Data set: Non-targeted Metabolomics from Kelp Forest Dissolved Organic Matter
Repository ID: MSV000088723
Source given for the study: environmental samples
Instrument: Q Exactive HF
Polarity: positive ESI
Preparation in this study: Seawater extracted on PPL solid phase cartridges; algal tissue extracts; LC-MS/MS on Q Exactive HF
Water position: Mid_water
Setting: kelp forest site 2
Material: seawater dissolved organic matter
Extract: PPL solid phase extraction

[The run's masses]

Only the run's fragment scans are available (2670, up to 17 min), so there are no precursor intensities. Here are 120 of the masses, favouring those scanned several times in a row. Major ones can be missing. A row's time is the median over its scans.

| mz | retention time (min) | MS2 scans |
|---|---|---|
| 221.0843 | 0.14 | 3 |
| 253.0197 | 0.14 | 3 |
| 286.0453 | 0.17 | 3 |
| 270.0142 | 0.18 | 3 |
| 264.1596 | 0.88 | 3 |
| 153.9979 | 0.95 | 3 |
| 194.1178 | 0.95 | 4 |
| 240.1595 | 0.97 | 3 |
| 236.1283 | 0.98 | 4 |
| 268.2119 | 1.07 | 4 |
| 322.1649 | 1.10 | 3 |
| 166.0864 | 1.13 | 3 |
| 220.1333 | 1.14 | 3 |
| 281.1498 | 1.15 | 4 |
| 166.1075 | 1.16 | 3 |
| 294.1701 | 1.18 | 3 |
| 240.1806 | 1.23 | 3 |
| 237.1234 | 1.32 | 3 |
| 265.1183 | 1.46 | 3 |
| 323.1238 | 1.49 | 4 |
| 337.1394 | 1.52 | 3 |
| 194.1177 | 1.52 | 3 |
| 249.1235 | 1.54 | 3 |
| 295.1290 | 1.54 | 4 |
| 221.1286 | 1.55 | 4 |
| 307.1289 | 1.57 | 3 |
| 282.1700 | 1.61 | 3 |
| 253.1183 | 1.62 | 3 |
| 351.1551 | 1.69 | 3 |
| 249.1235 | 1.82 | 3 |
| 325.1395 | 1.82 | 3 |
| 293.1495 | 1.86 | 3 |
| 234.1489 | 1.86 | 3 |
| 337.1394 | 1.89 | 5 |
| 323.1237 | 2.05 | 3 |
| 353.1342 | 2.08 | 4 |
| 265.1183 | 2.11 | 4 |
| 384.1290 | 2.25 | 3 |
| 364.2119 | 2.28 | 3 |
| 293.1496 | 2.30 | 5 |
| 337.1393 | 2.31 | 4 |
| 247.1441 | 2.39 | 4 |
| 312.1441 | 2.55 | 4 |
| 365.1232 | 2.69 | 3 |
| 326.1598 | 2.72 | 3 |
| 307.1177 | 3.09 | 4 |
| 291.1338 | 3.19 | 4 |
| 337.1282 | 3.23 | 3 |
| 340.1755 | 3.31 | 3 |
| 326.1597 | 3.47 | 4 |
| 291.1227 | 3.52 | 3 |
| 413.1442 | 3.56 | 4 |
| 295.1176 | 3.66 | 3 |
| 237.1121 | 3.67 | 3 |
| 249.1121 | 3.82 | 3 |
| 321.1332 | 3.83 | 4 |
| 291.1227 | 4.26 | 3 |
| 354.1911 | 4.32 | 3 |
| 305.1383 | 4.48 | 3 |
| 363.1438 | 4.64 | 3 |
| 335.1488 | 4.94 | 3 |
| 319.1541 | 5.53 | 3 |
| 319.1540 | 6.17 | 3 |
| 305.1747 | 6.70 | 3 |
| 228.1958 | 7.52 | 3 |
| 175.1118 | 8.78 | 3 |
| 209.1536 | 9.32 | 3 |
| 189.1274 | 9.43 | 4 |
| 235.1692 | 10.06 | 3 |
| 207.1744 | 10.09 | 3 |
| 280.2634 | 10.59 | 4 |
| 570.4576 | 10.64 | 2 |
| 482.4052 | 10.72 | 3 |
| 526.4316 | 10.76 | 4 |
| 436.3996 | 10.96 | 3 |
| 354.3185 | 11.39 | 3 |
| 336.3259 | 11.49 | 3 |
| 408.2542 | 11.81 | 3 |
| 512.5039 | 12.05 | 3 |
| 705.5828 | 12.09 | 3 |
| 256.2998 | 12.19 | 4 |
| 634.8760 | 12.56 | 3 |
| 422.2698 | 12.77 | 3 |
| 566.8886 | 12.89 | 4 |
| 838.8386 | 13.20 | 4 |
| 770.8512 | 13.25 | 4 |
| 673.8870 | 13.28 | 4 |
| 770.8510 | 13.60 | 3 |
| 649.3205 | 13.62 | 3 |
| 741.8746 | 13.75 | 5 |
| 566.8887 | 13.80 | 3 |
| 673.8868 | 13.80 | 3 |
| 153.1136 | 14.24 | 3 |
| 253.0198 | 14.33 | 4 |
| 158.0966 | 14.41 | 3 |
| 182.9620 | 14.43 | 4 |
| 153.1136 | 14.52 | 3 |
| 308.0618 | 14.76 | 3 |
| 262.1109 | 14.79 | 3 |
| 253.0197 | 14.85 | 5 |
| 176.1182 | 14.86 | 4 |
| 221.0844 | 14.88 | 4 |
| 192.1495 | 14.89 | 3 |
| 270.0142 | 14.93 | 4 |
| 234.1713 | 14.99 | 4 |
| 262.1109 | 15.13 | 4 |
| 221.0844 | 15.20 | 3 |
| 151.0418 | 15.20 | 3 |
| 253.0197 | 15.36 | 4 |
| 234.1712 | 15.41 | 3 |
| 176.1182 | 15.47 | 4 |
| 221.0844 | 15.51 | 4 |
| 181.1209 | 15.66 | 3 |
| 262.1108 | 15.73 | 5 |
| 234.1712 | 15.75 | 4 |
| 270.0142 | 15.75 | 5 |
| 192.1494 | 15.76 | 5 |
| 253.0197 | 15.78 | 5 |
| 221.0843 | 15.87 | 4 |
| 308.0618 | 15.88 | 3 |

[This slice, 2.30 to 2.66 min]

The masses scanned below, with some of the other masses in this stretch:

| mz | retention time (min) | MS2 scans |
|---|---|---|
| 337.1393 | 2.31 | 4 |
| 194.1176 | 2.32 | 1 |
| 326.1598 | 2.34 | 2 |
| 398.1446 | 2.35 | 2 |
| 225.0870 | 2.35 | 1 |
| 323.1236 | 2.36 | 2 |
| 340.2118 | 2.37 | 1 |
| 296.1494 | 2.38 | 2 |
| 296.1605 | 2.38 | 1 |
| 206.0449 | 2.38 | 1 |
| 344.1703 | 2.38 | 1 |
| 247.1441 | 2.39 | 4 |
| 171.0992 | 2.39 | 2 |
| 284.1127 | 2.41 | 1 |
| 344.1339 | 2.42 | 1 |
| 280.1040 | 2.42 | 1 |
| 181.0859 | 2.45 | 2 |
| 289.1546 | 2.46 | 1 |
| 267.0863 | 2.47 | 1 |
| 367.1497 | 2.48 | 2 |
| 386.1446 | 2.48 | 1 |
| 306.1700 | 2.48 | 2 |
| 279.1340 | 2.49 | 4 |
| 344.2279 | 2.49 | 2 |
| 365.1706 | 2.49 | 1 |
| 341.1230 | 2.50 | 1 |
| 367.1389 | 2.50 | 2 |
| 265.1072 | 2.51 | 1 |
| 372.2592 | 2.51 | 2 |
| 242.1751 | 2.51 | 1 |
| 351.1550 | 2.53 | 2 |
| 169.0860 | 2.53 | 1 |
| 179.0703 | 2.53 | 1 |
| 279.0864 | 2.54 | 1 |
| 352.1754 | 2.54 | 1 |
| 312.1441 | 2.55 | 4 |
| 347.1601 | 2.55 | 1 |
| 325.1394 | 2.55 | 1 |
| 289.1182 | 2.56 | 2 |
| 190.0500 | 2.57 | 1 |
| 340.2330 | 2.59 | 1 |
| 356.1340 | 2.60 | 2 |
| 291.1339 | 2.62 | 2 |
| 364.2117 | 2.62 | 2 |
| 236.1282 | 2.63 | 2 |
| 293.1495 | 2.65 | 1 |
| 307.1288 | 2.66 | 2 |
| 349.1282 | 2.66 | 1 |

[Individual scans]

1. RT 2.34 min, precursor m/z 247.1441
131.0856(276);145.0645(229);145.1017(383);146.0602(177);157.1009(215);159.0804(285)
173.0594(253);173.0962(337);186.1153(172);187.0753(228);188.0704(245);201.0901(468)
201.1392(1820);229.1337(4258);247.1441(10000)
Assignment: The ion is C14H19N2O2+.
Peaks: 131.0856 C10H11+ | 145.0645 C10H9O+ | 145.1017 C11H13+ | 146.0602 C9H8NO+ | 157.1009 C12H13+ | 159.0804 C11H11O+ | 173.0594 C11H9O2+ | 173.0962 C12H13O+ | 187.0753 C12H11O2+ | 188.0704 C11H10NO2+ | 201.1392 C13H17N2+ | 229.1337 C14H17N2O+ | 247.1441 precursor

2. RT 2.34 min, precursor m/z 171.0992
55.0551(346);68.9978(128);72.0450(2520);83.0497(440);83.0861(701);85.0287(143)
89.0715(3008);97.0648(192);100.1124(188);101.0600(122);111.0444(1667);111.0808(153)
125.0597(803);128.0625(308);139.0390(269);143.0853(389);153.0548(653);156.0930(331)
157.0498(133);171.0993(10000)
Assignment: Low-mass fragments fit 125.0597 C7H9O2+, 111.0444 C6H7O2+, 97.0648 C6H9O+.

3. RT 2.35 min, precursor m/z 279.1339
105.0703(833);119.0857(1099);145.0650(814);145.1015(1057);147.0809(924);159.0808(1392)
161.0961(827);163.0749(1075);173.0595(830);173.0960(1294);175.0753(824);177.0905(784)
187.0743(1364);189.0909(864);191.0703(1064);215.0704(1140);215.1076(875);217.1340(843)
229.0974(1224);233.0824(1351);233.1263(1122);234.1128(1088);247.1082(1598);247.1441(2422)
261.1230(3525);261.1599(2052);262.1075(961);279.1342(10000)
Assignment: Ion formula probably C14H19N2O4+.
Peaks: 105.0703 C8H9+ | 119.0857 C9H11+ | 145.0650 C10H9O+ | 145.1015 C11H13+ | 147.0809 C10H11O+ | 159.0808 C11H11O+ | 161.0961 C11H13O+ | 163.0749 C10H11O2+ | 173.0595 C11H9O2+ | 173.0960 C12H13O+ | 175.0753 C11H11O2+ | 189.0909 C12H13O2+ | 191.0703 C11H11O3+ | 215.0704 C13H11O3+ | 217.1340 C13H17N2O+ | 229.0974 C13H13N2O2+ | 233.0824 C13H13O4+ | 234.1128 C13H16NO3+ | 247.1082 C13H15N2O3+ | 262.1075 C14H16NO4+ | 279.1342 precursor

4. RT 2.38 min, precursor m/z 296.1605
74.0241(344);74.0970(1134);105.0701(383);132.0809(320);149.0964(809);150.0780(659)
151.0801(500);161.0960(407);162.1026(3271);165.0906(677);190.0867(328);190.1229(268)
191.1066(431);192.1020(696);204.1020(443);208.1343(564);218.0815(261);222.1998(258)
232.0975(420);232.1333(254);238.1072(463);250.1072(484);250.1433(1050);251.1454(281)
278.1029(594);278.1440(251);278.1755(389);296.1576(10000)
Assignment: Low-mass fragments fit 162.1026 C9H12N3+, 150.0780 C6H8N5+, 149.0964 C10H13O+, 132.0809 C9H10N+, 105.0701 C8H9+, 74.0970 C4H12N+, 74.0241 C2H4NO2+.

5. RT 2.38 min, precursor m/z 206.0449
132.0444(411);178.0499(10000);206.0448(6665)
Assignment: [M+H]+ of C10H7NO4; best candidate, uncertain: xanthurenic acid, O=C(O)c1cc(O)c2cccc(O)c2n1.
Peaks: 132.0444 C8H6NO+ | 178.0499 C9H8NO3+ | 206.0448 precursor
Possible structures for C10H7NO4 [M+H]+ (probability): 58% xanthurenic acid, O=C(O)c1cc(O)c2cccc(O)c2n1 | 5% 6-hydroxykynurenic acid, O=C(O)c1cc(=O)c2cc(O)ccc2[nH]1 | 37% other

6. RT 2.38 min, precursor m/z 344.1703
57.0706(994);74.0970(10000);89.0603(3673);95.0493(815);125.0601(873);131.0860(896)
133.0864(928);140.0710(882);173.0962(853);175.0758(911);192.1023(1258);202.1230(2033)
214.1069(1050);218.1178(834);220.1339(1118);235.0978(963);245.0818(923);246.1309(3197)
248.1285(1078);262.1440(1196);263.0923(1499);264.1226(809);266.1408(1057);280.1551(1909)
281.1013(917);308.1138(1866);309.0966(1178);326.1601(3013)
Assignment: Ion C16H26NO7+, likely [M+H]+ of C16H25NO7; structure open.
Peaks: 57.0706 C4H9+ | 74.0970 C4H12N+ | 89.0603 C4H9O2+ | 95.0493 C6H7O+ | 125.0601 C7H9O2+ | 131.0860 C10H11+ | 133.0864 C6H13O3+ | 140.0710 C7H10NO2+ | 173.0962 C12H13O+ | 175.0758 C11H11O2+ | 192.1023 C11H14NO2+ | 202.1230 C13H16NO+ | 218.1178 C13H16NO2+ | 220.1339 C13H18NO2+ | 235.0978 C13H15O4+ | 245.0818 C14H13O4+ | 248.1285 C14H18NO3+ | 262.1440 C15H20NO3+ | 263.0923 C14H15O5+ | 280.1551 C15H22NO4+ | 326.1601 C16H24NO6+

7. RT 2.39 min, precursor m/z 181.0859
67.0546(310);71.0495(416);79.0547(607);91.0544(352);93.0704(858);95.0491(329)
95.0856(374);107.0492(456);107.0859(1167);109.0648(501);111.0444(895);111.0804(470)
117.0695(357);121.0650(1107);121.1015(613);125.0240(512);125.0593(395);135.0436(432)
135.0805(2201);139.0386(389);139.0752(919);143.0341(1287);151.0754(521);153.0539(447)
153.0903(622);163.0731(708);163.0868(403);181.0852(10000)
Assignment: The ion is C10H13O3+.
Peaks: 67.0546 C5H7+ | 71.0495 C4H7O+ | 79.0547 C6H7+ | 91.0544 C7H7+ | 93.0704 C7H9+ | 95.0491 C6H7O+ | 95.0856 C7H11+ | 107.0492 C7H7O+ | 107.0859 C8H11+ | 109.0648 C7H9O+ | 111.0444 C6H7O2+ | 111.0804 C7H11O+ | 117.0695 C9H9+ | 121.0650 C8H9O+ | 125.0240 C6H5O3+ | 125.0593 C7H9O2+ | 135.0436 C8H7O2+ | 135.0805 C9H11O+ | 139.0386 C7H7O3+ | 139.0752 C8H11O2+ | 151.0754 C9H11O2+ | 181.0852 precursor

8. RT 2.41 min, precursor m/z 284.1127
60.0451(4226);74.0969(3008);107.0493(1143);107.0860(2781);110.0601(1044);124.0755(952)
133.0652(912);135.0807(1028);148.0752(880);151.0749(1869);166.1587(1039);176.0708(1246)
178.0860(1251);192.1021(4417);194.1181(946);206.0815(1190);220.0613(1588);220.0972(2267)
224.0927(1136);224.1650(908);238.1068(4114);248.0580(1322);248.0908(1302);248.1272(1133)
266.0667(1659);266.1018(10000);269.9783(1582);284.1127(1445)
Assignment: Ion C13H18NO6+, likely [M+H]+ of C13H17NO6; structure open.
Peaks: 60.0451 C2H6NO+ | 74.0969 C4H12N+ | 107.0493 C7H7O+ | 107.0860 C8H11+ | 110.0601 C6H8NO+ | 124.0755 C7H10NO+ | 133.0652 C9H9O+ | 135.0807 C9H11O+ | 148.0752 C9H10NO+ | 151.0749 C9H11O2+ | 176.0708 C10H10NO2+ | 178.0860 C10H12NO2+ | 192.1021 C11H14NO2+ | 194.1181 C11H16NO2+ | 206.0815 C11H12NO3+ | 220.0613 C11H10NO4+ | 220.0972 C12H14NO3+ | 224.0927 C11H14NO4+ | 284.1127 precursor

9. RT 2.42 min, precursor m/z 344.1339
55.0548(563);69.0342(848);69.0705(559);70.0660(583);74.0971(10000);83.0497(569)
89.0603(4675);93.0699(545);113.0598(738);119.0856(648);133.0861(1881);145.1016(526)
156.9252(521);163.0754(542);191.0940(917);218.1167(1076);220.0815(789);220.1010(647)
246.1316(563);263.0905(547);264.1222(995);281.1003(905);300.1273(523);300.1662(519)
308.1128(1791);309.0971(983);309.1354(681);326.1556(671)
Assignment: Ion formula probably C15H22NO8+.
Peaks: 55.0548 C4H7+ | 69.0342 C4H5O+ | 69.0705 C5H9+ | 70.0660 C4H8N+ | 74.0971 C4H12N+ | 83.0497 C5H7O+ | 89.0603 C4H9O2+ | 93.0699 C7H9+ | 113.0598 C6H9O2+ | 119.0856 C9H11+ | 133.0861 C6H13O3+ | 145.1016 C11H13+ | 163.0754 C10H11O2+ | 220.0815 C8H14NO6+ | 309.0971 C15H17O7+

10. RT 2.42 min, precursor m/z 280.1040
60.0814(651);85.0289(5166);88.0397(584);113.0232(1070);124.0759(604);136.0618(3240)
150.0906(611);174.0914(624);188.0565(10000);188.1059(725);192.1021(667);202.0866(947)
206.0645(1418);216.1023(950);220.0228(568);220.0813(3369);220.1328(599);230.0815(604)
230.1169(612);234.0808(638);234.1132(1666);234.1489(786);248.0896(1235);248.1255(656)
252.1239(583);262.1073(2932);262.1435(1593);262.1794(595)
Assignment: Ion C11H14N5O4+, likely [M+H]+ of C11H13N5O4; structure open.
Peaks: 60.0814 C3H10N+ | 85.0289 C4H5O2+ | 88.0397 C3H6NO2+ | 113.0232 C5H5O3+ | 124.0759 C7H10NO+ | 188.0565 C8H6N5O+

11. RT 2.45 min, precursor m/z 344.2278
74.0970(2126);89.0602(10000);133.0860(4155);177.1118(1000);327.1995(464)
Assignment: The ion is C14H34NO8+.
Peaks: 89.0602 C4H9O2+ | 133.0860 C6H13O3+ | 177.1118 C8H17O4+

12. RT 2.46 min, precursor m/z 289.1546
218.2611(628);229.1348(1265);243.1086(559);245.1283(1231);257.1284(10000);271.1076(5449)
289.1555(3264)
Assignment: [M+H]+ of C16H20N2O3; best candidate, uncertain: COC(=O)c1ccc(C)cc1C1=NC(C)(C(C)C)C(=O)N1.
Peaks: 229.1348 C14H17N2O+ | 245.1283 C14H17N2O2+ | 257.1284 C15H17N2O2+ | 289.1555 precursor
Possible structures for C16H20N2O3 [M+H]+ (probability): 58% COC(=O)c1ccc(C)cc1C1=NC(C)(C(C)C)C(=O)N1 | 16% Imazamethabenz methyl (meta), COC(=O)c1cc(C)ccc1C1=NC(C)(C(C)C)C(=O)N1 | 6% Rollipyrrole, C=CC1=C(C)C(=O)NC1(C=C1NC(=O)C(CC)=C1C)OC | 4% CCC1=C(C)C(=O)NC1=Cc1[nH]c(C)c(C(=O)OC)c1C | 16% other

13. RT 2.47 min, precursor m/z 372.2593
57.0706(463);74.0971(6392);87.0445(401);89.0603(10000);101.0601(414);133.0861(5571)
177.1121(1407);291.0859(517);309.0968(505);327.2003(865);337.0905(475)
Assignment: The ion is C16H38NO8+. This scan alone may not settle the call.
Peaks: 57.0706 C4H9+ | 87.0445 C4H7O2+ | 89.0603 C4H9O2+ | 101.0601 C5H9O2+ | 133.0861 C6H13O3+ | 177.1121 C8H17O4+

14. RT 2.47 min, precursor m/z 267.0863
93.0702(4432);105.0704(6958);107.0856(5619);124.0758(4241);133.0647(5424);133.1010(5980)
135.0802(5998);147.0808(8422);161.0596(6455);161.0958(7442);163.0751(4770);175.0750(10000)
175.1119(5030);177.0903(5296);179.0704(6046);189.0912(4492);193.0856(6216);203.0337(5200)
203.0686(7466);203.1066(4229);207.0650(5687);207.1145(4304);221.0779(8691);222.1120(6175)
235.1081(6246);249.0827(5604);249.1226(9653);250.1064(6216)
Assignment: The ion is C13H15O6+.
Peaks: 93.0702 C7H9+ | 105.0704 C8H9+ | 107.0856 C8H11+ | 133.0647 C9H9O+ | 133.1010 C10H13+ | 135.0802 C9H11O+ | 147.0808 C10H11O+ | 161.0596 C10H9O2+ | 161.0958 C11H13O+ | 163.0751 C10H11O2+ | 175.0750 C11H11O2+ | 179.0704 C10H11O3+ | 189.0912 C12H13O2+ | 193.0856 C11H13O3+ | 203.0337 C11H7O4+ | 207.0650 C11H11O4+

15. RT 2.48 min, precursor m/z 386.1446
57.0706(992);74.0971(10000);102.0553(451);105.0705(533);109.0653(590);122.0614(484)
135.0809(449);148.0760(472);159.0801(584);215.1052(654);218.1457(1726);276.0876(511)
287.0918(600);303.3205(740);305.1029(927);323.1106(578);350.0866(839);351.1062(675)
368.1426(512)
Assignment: Ion formula probably C17H24NO9+. This scan alone may not settle the call.
Peaks: 57.0706 C4H9+ | 105.0705 C8H9+ | 109.0653 C7H9O+ | 135.0809 C9H11O+ | 159.0801 C11H11O+ | 276.0876 C14H14NO5+ | 287.0918 C16H15O5+ | 305.1029 C16H17O6+

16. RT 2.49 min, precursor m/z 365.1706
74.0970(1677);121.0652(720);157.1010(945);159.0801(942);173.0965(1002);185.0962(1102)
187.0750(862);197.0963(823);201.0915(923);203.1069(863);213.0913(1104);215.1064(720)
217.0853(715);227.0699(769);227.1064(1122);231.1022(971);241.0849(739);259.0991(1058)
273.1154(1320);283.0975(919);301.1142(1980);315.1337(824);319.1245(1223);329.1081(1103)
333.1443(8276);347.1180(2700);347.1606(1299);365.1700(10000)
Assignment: Ion formula probably C18H25N2O6+. This scan alone may not settle the call.

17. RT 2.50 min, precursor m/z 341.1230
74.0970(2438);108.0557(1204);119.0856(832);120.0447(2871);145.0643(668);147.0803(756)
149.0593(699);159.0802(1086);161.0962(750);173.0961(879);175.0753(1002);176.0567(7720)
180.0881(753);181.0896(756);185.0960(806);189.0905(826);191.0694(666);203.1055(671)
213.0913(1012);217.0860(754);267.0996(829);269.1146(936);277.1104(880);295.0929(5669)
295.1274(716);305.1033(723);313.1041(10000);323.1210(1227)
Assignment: Ion formula probably C16H21O8+. This scan alone may not settle the call. Some main peaks are unassigned, so the spectrum may be mixed.

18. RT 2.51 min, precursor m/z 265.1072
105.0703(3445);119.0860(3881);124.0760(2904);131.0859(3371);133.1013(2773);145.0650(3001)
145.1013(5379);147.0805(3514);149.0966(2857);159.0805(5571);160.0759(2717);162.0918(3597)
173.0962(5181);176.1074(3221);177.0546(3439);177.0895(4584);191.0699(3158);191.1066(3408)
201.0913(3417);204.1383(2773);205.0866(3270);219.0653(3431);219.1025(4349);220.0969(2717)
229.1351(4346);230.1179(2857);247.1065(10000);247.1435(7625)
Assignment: Ion formula probably C14H17O5+.
Peaks: 105.0703 C8H9+ | 119.0860 C9H11+ | 131.0859 C10H11+ | 133.1013 C10H13+ | 145.0650 C10H9O+ | 145.1013 C11H13+ | 147.0805 C10H11O+ | 149.0966 C10H13O+ | 159.0805 C11H11O+ | 173.0962 C12H13O+ | 177.0546 C10H9O3+ | 191.0699 C11H11O3+ | 191.1066 C12H15O2+ | 201.0913 C13H13O2+ | 205.0866 C12H13O3+ | 219.0653 C12H11O4+ | 219.1025 C13H15O3+

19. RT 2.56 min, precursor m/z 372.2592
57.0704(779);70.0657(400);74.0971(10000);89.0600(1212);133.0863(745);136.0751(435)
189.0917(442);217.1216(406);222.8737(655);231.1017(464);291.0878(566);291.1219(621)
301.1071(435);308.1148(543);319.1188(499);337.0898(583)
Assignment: The ion is C16H38NO8+. This scan alone may not settle the call.
Peaks: 57.0704 C4H9+ | 89.0600 C4H9O2+ | 133.0863 C6H13O3+ | 189.0917 C12H13O2+

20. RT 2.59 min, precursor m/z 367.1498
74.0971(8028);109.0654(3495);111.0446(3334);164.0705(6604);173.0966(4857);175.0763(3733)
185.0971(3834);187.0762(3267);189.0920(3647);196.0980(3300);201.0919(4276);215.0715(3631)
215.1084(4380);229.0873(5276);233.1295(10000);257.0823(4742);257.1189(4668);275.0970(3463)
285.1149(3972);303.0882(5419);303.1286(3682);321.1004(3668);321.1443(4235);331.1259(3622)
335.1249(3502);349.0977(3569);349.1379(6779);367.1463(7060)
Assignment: Ion formula probably C17H23N2O7+. This scan alone may not settle the call.
Peaks: 74.0971 C4H12N+ | 109.0654 C7H9O+ | 111.0446 C6H7O2+ | 164.0705 C9H10NO2+ | 173.0966 C12H13O+ | 175.0763 C11H11O2+ | 185.0971 C13H13O+ | 187.0762 C12H11O2+ | 189.0920 C12H13O2+ | 196.0980 C10H14NO3+ | 201.0919 C13H13O2+ | 215.0715 C13H11O3+ | 229.0873 C14H13O3+ | 233.1295 C13H17N2O2+ | 257.0823 C15H13O4+ | 257.1189 C16H17O3+ | 303.0882 C16H15O6+ | 335.1249 C16H19N2O6+

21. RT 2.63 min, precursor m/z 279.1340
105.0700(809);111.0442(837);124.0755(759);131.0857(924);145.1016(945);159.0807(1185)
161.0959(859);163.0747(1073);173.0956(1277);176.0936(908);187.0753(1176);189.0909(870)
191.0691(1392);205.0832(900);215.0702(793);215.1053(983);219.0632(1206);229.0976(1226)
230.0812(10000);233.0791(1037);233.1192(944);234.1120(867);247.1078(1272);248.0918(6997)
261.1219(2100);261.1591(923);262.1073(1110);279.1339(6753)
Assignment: Ion formula probably C14H19N2O4+.
Peaks: 105.0700 C8H9+ | 111.0442 C6H7O2+ | 124.0755 C7H10NO+ | 131.0857 C10H11+ | 145.1016 C11H13+ | 159.0807 C11H11O+ | 161.0959 C11H13O+ | 173.0956 C12H13O+ | 187.0753 C12H11O2+ | 189.0909 C12H13O2+ | 215.0702 C13H11O3+ | 229.0976 C13H13N2O2+ | 230.0812 C13H12NO3+ | 247.1078 C13H15N2O3+ | 248.0918 C13H14NO4+ | 262.1073 C14H16NO4+ | 279.1339 precursor

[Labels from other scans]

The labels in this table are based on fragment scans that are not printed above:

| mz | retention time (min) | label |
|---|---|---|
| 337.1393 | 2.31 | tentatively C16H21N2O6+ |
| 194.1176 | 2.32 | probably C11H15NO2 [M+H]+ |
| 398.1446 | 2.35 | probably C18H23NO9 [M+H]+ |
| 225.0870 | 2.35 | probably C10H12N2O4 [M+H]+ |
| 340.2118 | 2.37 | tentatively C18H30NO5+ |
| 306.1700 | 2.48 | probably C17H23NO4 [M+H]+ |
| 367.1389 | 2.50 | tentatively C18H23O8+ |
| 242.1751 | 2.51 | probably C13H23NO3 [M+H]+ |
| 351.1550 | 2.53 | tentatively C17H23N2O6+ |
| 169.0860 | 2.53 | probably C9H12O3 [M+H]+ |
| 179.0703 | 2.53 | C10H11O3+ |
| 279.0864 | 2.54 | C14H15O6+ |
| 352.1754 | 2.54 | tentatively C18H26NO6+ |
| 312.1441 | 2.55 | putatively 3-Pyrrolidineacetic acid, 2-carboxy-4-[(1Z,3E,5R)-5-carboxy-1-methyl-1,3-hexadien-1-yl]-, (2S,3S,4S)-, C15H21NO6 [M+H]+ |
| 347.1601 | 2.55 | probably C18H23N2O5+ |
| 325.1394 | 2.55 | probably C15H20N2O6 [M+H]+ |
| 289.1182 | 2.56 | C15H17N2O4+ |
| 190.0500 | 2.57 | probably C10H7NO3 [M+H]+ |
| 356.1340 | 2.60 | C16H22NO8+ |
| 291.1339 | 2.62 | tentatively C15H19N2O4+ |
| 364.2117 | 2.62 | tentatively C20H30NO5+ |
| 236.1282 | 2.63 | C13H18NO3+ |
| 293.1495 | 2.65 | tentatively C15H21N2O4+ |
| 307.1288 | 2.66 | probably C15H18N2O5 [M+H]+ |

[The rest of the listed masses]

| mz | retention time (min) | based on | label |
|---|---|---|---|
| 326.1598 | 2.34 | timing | probably [M+H-H2O]+ of the molecule that gives 344.1703 (C16H25NO7) |
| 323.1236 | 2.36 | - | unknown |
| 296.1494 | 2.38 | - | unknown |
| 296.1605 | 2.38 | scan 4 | unknown |
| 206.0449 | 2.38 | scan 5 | tentatively xanthurenic acid, C10H7NO4 [M+H]+ |
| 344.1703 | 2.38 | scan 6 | probably C16H25NO7 [M+H]+ |
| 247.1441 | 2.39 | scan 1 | C14H19N2O2+ |
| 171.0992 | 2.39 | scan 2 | unknown |
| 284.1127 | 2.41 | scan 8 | probably C13H17NO6 [M+H]+ |
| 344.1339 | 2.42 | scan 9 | tentatively C15H22NO8+ |
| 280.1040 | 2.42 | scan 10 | probably C11H13N5O4 [M+H]+ |
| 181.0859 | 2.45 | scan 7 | C10H13O3+ |
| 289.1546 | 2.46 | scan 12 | tentatively COC(=O)c1ccc(C)cc1C1=NC(C)(C(C)C)C(=O)N1, C16H20N2O3 [M+H]+ |
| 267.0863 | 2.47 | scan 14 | C13H15O6+ |
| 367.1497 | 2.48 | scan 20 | tentatively C17H23N2O7+ |
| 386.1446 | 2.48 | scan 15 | tentatively C17H24NO9+ |
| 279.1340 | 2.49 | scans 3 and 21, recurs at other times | tentatively C14H19N2O4+ (perhaps background, or a peak's tail) |
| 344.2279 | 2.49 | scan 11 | C14H34NO8+ |
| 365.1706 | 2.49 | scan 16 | tentatively C18H25N2O6+ |
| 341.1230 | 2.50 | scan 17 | tentatively C16H21O8+ (the spectrum may be mixed) |
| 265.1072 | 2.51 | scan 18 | tentatively C14H17O5+ |
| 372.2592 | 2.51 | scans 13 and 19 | probably C16H38NO8+, in a PEG-type series, so probably a contaminant |
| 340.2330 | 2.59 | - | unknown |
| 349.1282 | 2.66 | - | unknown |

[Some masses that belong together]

- At 2.38 min, 2 masses probably come from one molecule, C16H25NO7: 344.1703 [M+H]+ and 326.1598 [M+H-H2O]+.